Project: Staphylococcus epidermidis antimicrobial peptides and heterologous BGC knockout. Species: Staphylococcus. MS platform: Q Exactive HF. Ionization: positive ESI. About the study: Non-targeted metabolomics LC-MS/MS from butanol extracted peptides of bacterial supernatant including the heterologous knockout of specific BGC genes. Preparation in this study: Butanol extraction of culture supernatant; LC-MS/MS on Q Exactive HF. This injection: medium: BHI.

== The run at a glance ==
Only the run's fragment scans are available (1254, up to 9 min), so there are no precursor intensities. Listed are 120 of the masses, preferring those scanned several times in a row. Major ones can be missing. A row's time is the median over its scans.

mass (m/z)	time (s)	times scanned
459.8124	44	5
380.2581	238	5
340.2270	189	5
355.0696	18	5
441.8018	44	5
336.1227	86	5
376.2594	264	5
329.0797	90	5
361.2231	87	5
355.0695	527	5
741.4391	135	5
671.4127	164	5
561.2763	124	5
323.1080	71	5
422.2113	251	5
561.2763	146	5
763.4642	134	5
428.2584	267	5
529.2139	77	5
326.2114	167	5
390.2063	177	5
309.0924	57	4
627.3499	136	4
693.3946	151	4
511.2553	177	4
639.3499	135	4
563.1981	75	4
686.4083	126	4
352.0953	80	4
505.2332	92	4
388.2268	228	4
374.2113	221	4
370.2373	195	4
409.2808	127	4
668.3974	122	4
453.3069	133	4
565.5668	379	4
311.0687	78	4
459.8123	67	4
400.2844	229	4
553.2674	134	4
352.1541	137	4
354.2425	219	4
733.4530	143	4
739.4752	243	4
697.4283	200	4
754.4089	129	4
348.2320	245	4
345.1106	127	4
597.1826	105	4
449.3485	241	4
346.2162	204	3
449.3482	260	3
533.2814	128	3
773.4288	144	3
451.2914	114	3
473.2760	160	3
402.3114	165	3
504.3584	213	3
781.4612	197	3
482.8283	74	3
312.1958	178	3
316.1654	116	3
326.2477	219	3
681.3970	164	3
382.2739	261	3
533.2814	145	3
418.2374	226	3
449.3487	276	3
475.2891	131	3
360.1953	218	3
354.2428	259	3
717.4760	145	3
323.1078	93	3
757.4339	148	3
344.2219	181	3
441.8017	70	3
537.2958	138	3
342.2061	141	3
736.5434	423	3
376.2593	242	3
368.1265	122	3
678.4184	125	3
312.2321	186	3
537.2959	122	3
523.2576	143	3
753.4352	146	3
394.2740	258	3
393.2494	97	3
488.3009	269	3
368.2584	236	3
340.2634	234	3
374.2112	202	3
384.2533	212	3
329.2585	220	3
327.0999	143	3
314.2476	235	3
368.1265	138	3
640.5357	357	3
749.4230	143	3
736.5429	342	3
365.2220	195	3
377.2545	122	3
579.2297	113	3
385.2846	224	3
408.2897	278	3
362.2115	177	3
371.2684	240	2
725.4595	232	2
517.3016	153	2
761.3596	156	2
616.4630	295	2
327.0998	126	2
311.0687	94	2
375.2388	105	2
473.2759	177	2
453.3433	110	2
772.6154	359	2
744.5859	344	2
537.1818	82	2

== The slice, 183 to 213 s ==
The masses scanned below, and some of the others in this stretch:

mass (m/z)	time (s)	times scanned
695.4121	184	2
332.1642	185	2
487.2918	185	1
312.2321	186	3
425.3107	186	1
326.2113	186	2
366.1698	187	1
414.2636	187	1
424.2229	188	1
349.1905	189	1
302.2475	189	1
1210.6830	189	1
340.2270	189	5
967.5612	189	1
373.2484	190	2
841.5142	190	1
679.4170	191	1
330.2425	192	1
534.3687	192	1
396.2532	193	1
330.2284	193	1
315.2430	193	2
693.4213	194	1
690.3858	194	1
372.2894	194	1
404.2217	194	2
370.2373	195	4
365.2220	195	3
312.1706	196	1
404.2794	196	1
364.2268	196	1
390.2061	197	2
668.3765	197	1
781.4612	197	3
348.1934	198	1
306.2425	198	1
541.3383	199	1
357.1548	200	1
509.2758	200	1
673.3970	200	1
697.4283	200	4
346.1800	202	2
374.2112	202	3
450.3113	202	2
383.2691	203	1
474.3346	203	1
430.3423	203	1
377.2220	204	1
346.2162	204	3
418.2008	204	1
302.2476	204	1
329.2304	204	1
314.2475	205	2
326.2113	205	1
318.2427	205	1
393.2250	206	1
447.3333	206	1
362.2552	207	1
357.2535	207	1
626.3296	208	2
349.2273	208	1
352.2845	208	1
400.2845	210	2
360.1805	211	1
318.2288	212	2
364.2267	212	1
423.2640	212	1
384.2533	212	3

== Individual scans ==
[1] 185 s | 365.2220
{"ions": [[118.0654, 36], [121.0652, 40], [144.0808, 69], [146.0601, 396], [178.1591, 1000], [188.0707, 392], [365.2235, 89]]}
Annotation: Ion formula C23H29N2O2+; adduct and structure open. Estimated probability 0.97.
Assigned peaks:
365.2235 = C23H29N2O2+ precursor
188.0707 = C11H10NO2+ (C12H19N lost)
178.1591 = C12H20N+ (C11H9NO2 lost)
146.0601 = C9H8NO+
144.0808 = C10H10N+

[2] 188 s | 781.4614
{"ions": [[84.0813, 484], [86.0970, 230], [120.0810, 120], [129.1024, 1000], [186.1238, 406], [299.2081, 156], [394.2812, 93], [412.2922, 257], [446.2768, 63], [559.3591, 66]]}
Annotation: Low-mass fragments fit 129.1024 C6H13N2O+, 120.0810 C8H10N+, 86.0970 C5H12N+, 84.0813 C5H10N+. Often a marker: 86.0970 (leucine or isoleucine immonium), 84.0813 (lysine or pipecolate immonium); isomers are possible. No formula scored well. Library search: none.

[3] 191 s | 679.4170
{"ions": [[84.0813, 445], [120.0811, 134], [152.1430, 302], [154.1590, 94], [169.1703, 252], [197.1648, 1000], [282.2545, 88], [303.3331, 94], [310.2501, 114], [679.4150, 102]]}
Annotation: Low-mass fragments fit 169.1703 C10H21N2+, 154.1590 C10H20N+, 120.0811 C8H10N+, 84.0813 C5H10N+. Often a marker: 84.0813 (lysine or pipecolate immonium); isomers are possible. No formula scored well. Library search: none.

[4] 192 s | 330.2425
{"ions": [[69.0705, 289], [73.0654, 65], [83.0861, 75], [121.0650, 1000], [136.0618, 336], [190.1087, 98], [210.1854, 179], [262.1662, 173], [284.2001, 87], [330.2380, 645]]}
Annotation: Low-mass fragments fit 121.0650 C8H9O+, 83.0861 C6H11+, 73.0654 C4H9O+, 69.0705 C5H9+. No formula scored well. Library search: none.

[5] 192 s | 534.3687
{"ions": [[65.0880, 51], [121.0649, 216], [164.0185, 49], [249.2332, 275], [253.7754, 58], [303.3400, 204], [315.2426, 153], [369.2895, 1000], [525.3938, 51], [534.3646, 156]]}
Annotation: Ion formula probably C33H48N3O3+.

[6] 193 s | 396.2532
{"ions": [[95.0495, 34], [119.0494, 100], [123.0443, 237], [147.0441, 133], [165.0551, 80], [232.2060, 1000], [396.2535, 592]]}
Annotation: Ion formula C25H34NO3+; adduct and structure open. Estimated probability 0.99.
Assigned peaks:
396.2535 = C25H34NO3+ precursor
232.2060 = C16H26N+ (C9H8O3 lost)
165.0551 = C9H9O3+
147.0441 = C9H7O2+
123.0443 = C7H7O2+
119.0494 = C8H7O+

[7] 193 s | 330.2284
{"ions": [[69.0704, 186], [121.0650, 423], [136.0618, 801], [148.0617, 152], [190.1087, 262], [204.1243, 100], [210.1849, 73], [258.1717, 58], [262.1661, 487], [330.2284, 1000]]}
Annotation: Mass differences fit C5H8 to 262.1661. Low-mass fragments fit 148.0617 C6H6N5+, 136.0618 C5H6N5+, 121.0650 C8H9O+, 69.0704 C5H9+. Often a marker: 136.0618 (protonated adenine); isomers are possible. No formula scored well. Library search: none.

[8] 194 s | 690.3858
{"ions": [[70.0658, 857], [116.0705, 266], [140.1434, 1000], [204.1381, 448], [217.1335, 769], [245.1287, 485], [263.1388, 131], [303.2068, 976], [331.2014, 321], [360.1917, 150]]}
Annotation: Ion C38H52N5O7+, likely [M+H]+ of C38H51N5O7; structure open. Estimated probability 0.91.
Assigned peaks:
360.1917 = C19H26N3O4+
331.2014 = C17H25N5O2+•
303.2068 = C18H27N2O2+
245.1287 = C14H17N2O2+
217.1335 = C13H17N2O+
204.1381 = C13H18NO+
140.1434 = C9H18N+
116.0705 = C5H10NO2+
70.0658 = C4H8N+

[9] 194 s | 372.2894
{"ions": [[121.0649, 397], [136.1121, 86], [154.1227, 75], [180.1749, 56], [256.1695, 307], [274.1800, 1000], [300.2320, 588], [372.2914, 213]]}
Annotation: Ion formula probably C24H38NO2+. Estimated probability 0.69.
Assigned peaks:
372.2914 = C24H38NO2+ precursor
274.1800 = C17H24NO2+ (C7H14 lost)
256.1695 = C17H22NO+ (C7H16O lost)
180.1749 = C12H22N+ (C12H16O2 lost)
154.1227 = C9H16NO+
136.1121 = C9H14N+
121.0649 = C8H9O+

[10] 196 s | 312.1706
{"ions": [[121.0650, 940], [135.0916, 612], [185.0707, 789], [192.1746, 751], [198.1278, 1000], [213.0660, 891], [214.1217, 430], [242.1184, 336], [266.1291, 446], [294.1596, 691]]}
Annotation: Ion formula C18H22N3O2+; adduct and structure open. Estimated probability 0.95.
Assigned peaks:
266.1291 = C16H16N3O+ (C2H6O lost)
242.1184 = C15H16NO2+ (C3H6N2 lost)
213.0660 = C12H9N2O2+ (C6H13N lost)
198.1278 = C14H16N+ (C4H6N2O2 lost)
185.0707 = C11H9N2O+ (C7H13NO lost)
135.0916 = C8H11N2+ (C10H11NO2 lost)
121.0650 = C8H9O+ (C10H13N3O lost)

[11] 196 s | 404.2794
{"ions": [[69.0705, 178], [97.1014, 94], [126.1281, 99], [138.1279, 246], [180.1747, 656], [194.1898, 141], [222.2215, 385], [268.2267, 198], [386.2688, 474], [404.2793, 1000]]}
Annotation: Ion formula C24H38NO4+; adduct and structure open. Estimated probability 0.99.
Assigned peaks:
404.2793 = C24H38NO4+ precursor
222.2215 = C15H28N+ (C9H10O4 lost)
180.1747 = C12H22N+
138.1279 = C9H16N+
126.1281 = C8H16N+
97.1014 = C7H13+
69.0705 = C5H9+

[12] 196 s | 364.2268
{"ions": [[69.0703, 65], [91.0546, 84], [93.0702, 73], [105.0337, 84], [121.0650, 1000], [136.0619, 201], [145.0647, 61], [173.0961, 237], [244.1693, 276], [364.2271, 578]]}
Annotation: Ion C24H30NO2+, likely [M+H]+ of C24H29NO2; structure open. Estimated probability 0.81.
Possible structures for C24H29NO2 [M+H]+ (probability):
Oc1ccc(CCN2CCC34CCCCC3C2Cc2ccc(O)cc24)cc1: 0.13
something else: 0.87
Assigned peaks:
364.2271 = C24H30NO2+ precursor
244.1693 = C16H22NO+ (C8H8O lost)
173.0961 = C12H13O+ (C12H17NO lost)
145.0647 = C10H9O+
121.0650 = C8H9O+
105.0337 = C7H5O+
93.0702 = C7H9+
91.0546 = C7H7+
69.0703 = C5H9+

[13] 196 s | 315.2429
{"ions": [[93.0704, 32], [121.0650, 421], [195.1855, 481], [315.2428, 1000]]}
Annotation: Ion formula C20H31N2O+; adduct and structure open. A better scan would help confirm this. Estimated probability 0.96.
Assigned peaks:
315.2428 = C20H31N2O+ precursor
195.1855 = C12H23N2+ (C8H8O lost)
121.0650 = C8H9O+ (C12H22N2 lost)
93.0704 = C7H9+

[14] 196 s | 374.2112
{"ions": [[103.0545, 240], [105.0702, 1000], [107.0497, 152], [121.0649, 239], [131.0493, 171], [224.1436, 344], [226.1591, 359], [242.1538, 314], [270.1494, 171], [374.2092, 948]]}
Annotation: Tentative formulas, best first: C25H28NO2+, score 0.79. If C25H28NO2+: peaks explained: 270.1494 C17H20NO2+, 242.1538 C16H20NO+, 226.1591 C16H20N+, 224.1436 C16H18N+, 131.0493 C9H7O+, 121.0649 C8H9O+, 107.0497 C7H7O+, 105.0702 C8H9+, 103.0545 C8H7+. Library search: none.

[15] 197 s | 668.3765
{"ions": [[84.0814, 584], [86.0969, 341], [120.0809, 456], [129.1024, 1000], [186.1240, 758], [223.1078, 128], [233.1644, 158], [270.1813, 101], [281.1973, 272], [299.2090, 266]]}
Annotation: Ion C34H50N7O7+, likely [M+H]+ of C34H49N7O7; structure open. Estimated probability 0.99.
Assigned peaks:
299.2090 = C14H27N4O3+
270.1813 = C13H24N3O3+
233.1644 = C12H19N5+•
223.1078 = C11H15N2O3+
186.1240 = C8H16N3O2+
129.1024 = C6H13N2O+
120.0809 = C8H10N+
86.0969 = C5H12N+
84.0814 = C5H10N+

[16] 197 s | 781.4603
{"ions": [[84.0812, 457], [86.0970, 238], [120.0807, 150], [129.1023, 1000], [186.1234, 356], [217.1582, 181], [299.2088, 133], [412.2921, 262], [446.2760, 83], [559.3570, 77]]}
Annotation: Low-mass fragments fit 129.1023 C6H13N2O+, 120.0807 C8H10N+, 86.0970 C5H12N+, 84.0812 C5H10N+. Often a marker: 120.0807 (phenylalanine immonium), 86.0970 (leucine or isoleucine immonium), 84.0812 (lysine or pipecolate immonium); isomers are possible. No formula scored well. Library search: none.

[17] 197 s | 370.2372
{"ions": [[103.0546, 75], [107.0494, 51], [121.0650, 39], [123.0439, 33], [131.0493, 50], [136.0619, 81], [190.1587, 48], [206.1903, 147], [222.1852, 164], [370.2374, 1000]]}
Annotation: Ion formula C23H32NO3+; adduct and structure open. Estimated probability 0.99.
Assigned peaks:
370.2374 = C23H32NO3+ precursor
222.1852 = C14H24NO+ (C9H8O2 lost)
206.1903 = C14H24N+ (C9H8O3 lost)
190.1587 = C13H20N+ (C10H12O3 lost)
131.0493 = C9H7O+
123.0439 = C7H7O2+
121.0650 = C8H9O+
107.0494 = C7H7O+
103.0546 = C8H7+

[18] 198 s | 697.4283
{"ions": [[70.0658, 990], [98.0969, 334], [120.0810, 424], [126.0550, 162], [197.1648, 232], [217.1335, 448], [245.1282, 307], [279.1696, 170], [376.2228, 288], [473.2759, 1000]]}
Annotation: Low-mass fragments fit 126.0550 C6H8NO2+, 120.0810 C8H10N+, 98.0969 C6H12N+, 70.0658 C4H8N+. Often a marker: 120.0810 (phenylalanine immonium), 70.0658 (proline immonium); isomers are possible. No formula scored well. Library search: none.

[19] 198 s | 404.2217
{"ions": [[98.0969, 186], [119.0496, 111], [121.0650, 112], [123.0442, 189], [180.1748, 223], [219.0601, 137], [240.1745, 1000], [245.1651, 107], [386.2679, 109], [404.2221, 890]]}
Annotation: Ion C26H30NO3+, likely [M+H]+ of C26H29NO3; structure open. Estimated probability 0.79.
Assigned peaks:
404.2221 = C26H30NO3+ precursor
240.1745 = C17H22N+ (C9H8O3 lost)
180.1748 = C12H22N+
123.0442 = C7H7O2+
121.0650 = C8H9O+
119.0496 = C8H7O+
98.0969 = C6H12N+

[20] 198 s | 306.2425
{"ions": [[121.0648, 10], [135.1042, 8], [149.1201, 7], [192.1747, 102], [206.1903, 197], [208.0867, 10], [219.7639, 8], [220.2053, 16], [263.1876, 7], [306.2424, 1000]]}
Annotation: Ion formula C19H32NO2+; adduct and structure open. Estimated probability 1.00.
Assigned peaks:
306.2424 = C19H32NO2+ precursor
206.1903 = C14H24N+ (C5H8O2 lost)
192.1747 = C13H22N+ (C6H10O2 lost)
121.0648 = C8H9O+ (C11H23NO lost)

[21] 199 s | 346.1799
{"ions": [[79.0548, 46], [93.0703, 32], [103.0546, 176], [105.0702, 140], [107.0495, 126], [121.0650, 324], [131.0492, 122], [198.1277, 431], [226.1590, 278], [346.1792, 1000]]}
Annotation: Ion formula C23H24NO2+; adduct and structure open. Estimated probability 0.99.
Assigned peaks:
346.1792 = C23H24NO2+ precursor
226.1590 = C16H20N+ (C7H4O2 lost)
198.1277 = C14H16N+ (C9H8O2 lost)
131.0492 = C9H7O+
121.0650 = C8H9O+
107.0495 = C7H7O+
105.0702 = C8H9+
103.0546 = C8H7+
93.0703 = C7H9+
79.0548 = C6H7+

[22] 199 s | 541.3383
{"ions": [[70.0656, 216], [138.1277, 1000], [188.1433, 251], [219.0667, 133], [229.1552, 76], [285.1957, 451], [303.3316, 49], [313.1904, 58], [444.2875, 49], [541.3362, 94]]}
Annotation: Low-mass fragments fit 138.1277 C9H16N+, 70.0656 C4H8N+. Often a marker: 70.0656 (proline immonium); isomers are possible. No formula scored well. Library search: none.

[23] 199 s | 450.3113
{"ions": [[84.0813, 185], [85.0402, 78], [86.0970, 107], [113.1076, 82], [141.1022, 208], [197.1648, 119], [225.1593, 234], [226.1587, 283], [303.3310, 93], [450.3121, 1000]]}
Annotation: Low-mass fragments fit 141.1022 C7H13N2O+, 113.1076 C6H13N2+, 86.0970 C5H12N+, 85.0402 C3H5N2O+, 84.0813 C5H10N+. Often a marker: 86.0970 (leucine or isoleucine immonium), 84.0813 (lysine or pipecolate immonium); isomers are possible. No formula scored well. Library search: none.

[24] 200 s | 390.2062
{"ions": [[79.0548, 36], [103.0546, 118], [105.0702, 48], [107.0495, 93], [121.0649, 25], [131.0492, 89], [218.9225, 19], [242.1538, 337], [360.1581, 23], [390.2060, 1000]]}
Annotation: Ion formula probably C25H28NO3+. Estimated probability 0.75.
Assigned peaks:
390.2060 = C25H28NO3+ precursor
242.1538 = C16H20NO+ (C9H8O2 lost)
131.0492 = C9H7O+
121.0649 = C8H9O+
107.0495 = C7H7O+
105.0702 = C8H9+
103.0546 = C8H7+
79.0548 = C6H7+

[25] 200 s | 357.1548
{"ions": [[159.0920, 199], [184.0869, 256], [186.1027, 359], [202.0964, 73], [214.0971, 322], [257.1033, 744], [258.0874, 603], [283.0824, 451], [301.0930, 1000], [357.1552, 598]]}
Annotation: Ion C18H21N4O4+, likely [M+H]+ of C18H20N4O4; structure open. Estimated probability 0.70.
Possible structures for C18H20N4O4 [M+H]+ (probability):
CCCCOC(=O)Cn1c2nc(=O)[nH]c(=O)c-2nc2cc(C)c(C)cc21 (in silico): 0.14
something else: 0.86
Assigned peaks:
357.1552 = C18H21N4O4+ precursor
301.0930 = C14H13N4O4+ (C4H8 lost)
283.0824 = C14H11N4O3+ (C4H10O lost)
258.0874 = C13H12N3O3+ (C5H9NO lost)
257.1033 = C13H13N4O2+ (C5H8O2 lost)
214.0971 = C12H12N3O+ (C6H9NO3 lost)
186.1027 = C11H12N3+ (C7H9NO4 lost)
184.0869 = C11H10N3+ (C7H11NO4 lost)
159.0920 = C10H11N2+ (C8H10N2O4 lost)

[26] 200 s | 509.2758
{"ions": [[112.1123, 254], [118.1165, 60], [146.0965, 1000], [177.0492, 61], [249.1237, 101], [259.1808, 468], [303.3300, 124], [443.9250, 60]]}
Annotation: Low-mass fragments fit 146.0965 C10H12N+, 112.1123 C7H14N+. Tentative formulas, best first: C28H37N4O5+, score 0.18. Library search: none.

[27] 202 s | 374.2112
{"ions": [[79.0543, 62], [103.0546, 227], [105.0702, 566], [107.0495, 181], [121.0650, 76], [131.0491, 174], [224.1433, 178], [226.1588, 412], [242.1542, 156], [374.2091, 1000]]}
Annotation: Low-mass fragments fit 131.0491 C9H7O+, 121.0650 C8H9O+, 107.0495 C7H7O+, 105.0702 C8H9+, 103.0546 C8H7+, 79.0543 C6H7+. No formula scored well. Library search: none.

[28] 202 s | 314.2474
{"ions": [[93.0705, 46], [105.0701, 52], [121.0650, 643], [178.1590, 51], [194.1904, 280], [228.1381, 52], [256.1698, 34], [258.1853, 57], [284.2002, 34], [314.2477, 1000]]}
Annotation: Ion C21H32NO+, likely [M+H]+ of C21H31NO; structure open. Estimated probability 0.75.
Assigned peaks:
314.2477 = C21H32NO+ precursor
258.1853 = C17H24NO+ (C4H8 lost)
256.1698 = C17H22NO+ (C4H10 lost)
228.1381 = C15H18NO+ (C6H14 lost)
194.1904 = C13H24N+ (C8H8O lost)
178.1590 = C12H20N+ (C9H12O lost)
121.0650 = C8H9O+ (C13H23N lost)
105.0701 = C8H9+
93.0705 = C7H9+

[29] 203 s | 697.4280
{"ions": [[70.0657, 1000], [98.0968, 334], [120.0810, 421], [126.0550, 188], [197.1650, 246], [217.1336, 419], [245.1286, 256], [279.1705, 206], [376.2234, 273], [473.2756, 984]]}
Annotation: Low-mass fragments fit 126.0550 C6H8NO2+, 120.0810 C8H10N+, 98.0968 C6H12N+, 70.0657 C4H8N+. Often a marker: 120.0810 (phenylalanine immonium), 70.0657 (proline immonium); isomers are possible. No formula scored well. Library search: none.

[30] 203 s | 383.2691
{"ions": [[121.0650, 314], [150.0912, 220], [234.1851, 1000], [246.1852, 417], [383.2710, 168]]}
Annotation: Ion formula probably C24H35N2O2+. Estimated probability 0.69.
Assigned peaks:
383.2710 = C24H35N2O2+ precursor
246.1852 = C16H24NO+ (C8H11NO lost)
234.1851 = C15H24NO+ (C9H11NO lost)
150.0912 = C9H12NO+
121.0650 = C8H9O+

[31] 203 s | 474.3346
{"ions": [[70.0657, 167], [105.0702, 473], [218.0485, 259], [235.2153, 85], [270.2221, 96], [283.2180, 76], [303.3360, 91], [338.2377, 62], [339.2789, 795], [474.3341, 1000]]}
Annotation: Low-mass fragments fit 105.0702 C8H9+, 70.0657 C4H8N+. Often a marker: 70.0657 (proline immonium); isomers are possible. No formula scored well. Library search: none.

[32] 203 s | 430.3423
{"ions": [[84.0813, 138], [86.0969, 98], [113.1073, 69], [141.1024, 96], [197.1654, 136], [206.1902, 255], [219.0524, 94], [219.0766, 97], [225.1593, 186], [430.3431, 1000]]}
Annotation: Low-mass fragments fit 141.1024 C7H13N2O+, 113.1073 C6H13N2+, 86.0969 C5H12N+, 84.0813 C5H10N+. Often a marker: 86.0969 (leucine or isoleucine immonium), 84.0813 (lysine or pipecolate immonium); isomers are possible. No formula scored well. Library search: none.

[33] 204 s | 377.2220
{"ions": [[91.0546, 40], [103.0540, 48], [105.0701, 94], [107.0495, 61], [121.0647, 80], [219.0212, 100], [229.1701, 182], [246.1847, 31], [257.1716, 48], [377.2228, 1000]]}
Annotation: Ion formula probably C24H29N2O2+. A better scan would help confirm this. Estimated probability 0.74.
Assigned peaks:
377.2228 = C24H29N2O2+ precursor
229.1701 = C15H21N2+ (C9H8O2 lost)
121.0647 = C8H9O+
107.0495 = C7H7O+
105.0701 = C8H9+
103.0540 = C8H7+
91.0546 = C7H7+

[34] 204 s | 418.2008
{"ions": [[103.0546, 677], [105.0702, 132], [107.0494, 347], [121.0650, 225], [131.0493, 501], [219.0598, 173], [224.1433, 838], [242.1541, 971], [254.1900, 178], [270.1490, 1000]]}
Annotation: Low-mass fragments fit 121.0650 C8H9O+, 107.0494 C7H7O+, 105.0702 C8H9+, 103.0546 C8H7+. Tentative formulas, best first: C18H32N3O6S+, score 0.47. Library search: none.

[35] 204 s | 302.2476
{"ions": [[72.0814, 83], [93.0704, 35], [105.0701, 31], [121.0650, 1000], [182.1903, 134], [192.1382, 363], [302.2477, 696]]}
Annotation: Ion formula C20H32NO+; adduct and structure open. Estimated probability 0.99.
Assigned peaks:
302.2477 = C20H32NO+ precursor
192.1382 = C12H18NO+ (C8H14 lost)
182.1903 = C12H24N+ (C8H8O lost)
121.0650 = C8H9O+ (C12H23N lost)
72.0814 = C4H10N+

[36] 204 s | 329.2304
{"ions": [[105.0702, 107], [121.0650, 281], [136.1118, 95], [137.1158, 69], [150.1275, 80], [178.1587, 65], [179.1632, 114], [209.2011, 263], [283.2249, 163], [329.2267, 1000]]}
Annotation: Ion formula C21H30NO2+; adduct and structure open. The selected precursor is its M+1 isotope peak.

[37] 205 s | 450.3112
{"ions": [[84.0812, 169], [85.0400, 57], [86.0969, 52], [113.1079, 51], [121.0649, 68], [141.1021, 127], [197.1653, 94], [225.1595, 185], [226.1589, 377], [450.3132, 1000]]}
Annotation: Low-mass fragments fit 121.0649 C8H9O+, 113.1079 C6H13N2+, 86.0969 C5H12N+, 85.0400 C3H5N2O+, 84.0812 C5H10N+. Often a marker: 84.0812 (lysine or pipecolate immonium); isomers are possible. No formula scored well. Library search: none.

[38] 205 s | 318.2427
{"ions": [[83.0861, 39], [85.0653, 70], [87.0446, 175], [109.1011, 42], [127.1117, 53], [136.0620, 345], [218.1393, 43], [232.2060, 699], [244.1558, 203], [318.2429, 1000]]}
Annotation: Ion C20H32NO2+, likely [M+H]+ of C20H31NO2; structure open. Estimated probability 0.80.
Assigned peaks:
318.2429 = C20H32NO2+ precursor
232.2060 = C16H26N+ (C4H6O2 lost)
127.1117 = C8H15O+ (C12H17NO lost)
109.1011 = C8H13+
87.0446 = C4H7O2+
85.0653 = C5H9O+
83.0861 = C6H11+

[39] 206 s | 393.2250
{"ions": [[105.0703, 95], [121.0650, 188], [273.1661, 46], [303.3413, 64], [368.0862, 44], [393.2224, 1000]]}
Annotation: Low-mass fragments fit 121.0650 C8H9O+, 105.0703 C8H9+. No formula scored well. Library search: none.

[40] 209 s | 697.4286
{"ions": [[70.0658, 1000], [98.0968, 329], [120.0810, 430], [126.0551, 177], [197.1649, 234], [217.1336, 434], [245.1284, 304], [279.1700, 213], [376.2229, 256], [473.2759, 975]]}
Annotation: Low-mass fragments fit 126.0551 C6H8NO2+, 120.0810 C8H10N+, 98.0968 C6H12N+, 70.0658 C4H8N+. Often a marker: 120.0810 (phenylalanine immonium), 70.0658 (proline immonium); isomers are possible. No formula scored well. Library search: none.

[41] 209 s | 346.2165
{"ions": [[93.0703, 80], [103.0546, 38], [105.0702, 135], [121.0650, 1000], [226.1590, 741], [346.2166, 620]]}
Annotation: Ion formula C24H28NO+; adduct and structure open. Estimated probability 1.00.
Assigned peaks:
346.2166 = C24H28NO+ precursor
226.1590 = C16H20N+ (C8H8O lost)
121.0650 = C8H9O+
105.0702 = C8H9+
93.0703 = C7H9+

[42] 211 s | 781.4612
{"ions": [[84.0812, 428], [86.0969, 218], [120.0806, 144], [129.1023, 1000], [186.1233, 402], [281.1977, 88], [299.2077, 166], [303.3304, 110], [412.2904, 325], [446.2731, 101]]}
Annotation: Low-mass fragments fit 129.1023 C6H13N2O+, 120.0806 C8H10N+, 86.0969 C5H12N+, 84.0812 C5H10N+. Often a marker: 86.0969 (leucine or isoleucine immonium), 84.0812 (lysine or pipecolate immonium); isomers are possible. No formula scored well. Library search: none.

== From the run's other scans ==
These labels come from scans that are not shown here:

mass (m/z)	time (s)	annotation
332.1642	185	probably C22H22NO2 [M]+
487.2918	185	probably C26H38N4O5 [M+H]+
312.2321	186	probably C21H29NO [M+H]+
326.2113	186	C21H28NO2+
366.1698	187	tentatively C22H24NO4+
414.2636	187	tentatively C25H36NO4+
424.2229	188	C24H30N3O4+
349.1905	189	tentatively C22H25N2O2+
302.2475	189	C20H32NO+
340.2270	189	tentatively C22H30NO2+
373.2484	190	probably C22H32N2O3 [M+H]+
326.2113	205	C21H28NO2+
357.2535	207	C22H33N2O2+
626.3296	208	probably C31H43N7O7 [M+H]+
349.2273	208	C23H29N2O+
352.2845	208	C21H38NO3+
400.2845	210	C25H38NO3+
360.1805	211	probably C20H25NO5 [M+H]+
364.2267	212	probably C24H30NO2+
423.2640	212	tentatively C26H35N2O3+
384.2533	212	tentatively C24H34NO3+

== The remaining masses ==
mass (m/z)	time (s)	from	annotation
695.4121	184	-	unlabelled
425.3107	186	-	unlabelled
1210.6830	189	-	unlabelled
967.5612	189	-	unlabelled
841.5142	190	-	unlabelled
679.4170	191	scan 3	unlabelled
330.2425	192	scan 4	unlabelled
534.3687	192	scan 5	tentatively C33H48N3O3+
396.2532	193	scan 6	C25H34NO3+
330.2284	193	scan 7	unlabelled
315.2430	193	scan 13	probably C20H31N2O+
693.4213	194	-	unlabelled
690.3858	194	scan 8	probably C38H51N5O7 [M+H]+
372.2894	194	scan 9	tentatively C24H38NO2+
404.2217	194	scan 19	probably C26H29NO3 [M+H]+
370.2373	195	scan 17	C23H32NO3+
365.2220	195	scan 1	C23H29N2O2+
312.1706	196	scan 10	C18H22N3O2+
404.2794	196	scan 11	C24H38NO4+
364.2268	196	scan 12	probably C24H29NO2 [M+H]+
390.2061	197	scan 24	tentatively C25H28NO3+
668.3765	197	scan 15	probably C34H49N7O7 [M+H]+
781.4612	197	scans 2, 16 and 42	unlabelled
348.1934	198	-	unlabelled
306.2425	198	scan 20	C19H32NO2+
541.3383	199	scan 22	unlabelled
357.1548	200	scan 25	probably C18H20N4O4 [M+H]+
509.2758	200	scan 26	unlabelled
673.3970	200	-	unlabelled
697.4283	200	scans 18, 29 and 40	unlabelled
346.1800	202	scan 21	C23H24NO2+
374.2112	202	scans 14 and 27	unlabelled
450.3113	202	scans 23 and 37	unlabelled
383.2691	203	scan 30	tentatively C24H35N2O2+
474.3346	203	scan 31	unlabelled
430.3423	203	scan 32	unlabelled
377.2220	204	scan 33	tentatively C24H29N2O2+
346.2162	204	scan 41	C24H28NO+
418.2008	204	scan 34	unlabelled
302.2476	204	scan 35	C20H32NO+
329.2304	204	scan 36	perhaps an isotope peak of C21H30NO2+
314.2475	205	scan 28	probably C21H31NO [M+H]+
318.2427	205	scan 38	probably C20H31NO2 [M+H]+
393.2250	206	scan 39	unlabelled
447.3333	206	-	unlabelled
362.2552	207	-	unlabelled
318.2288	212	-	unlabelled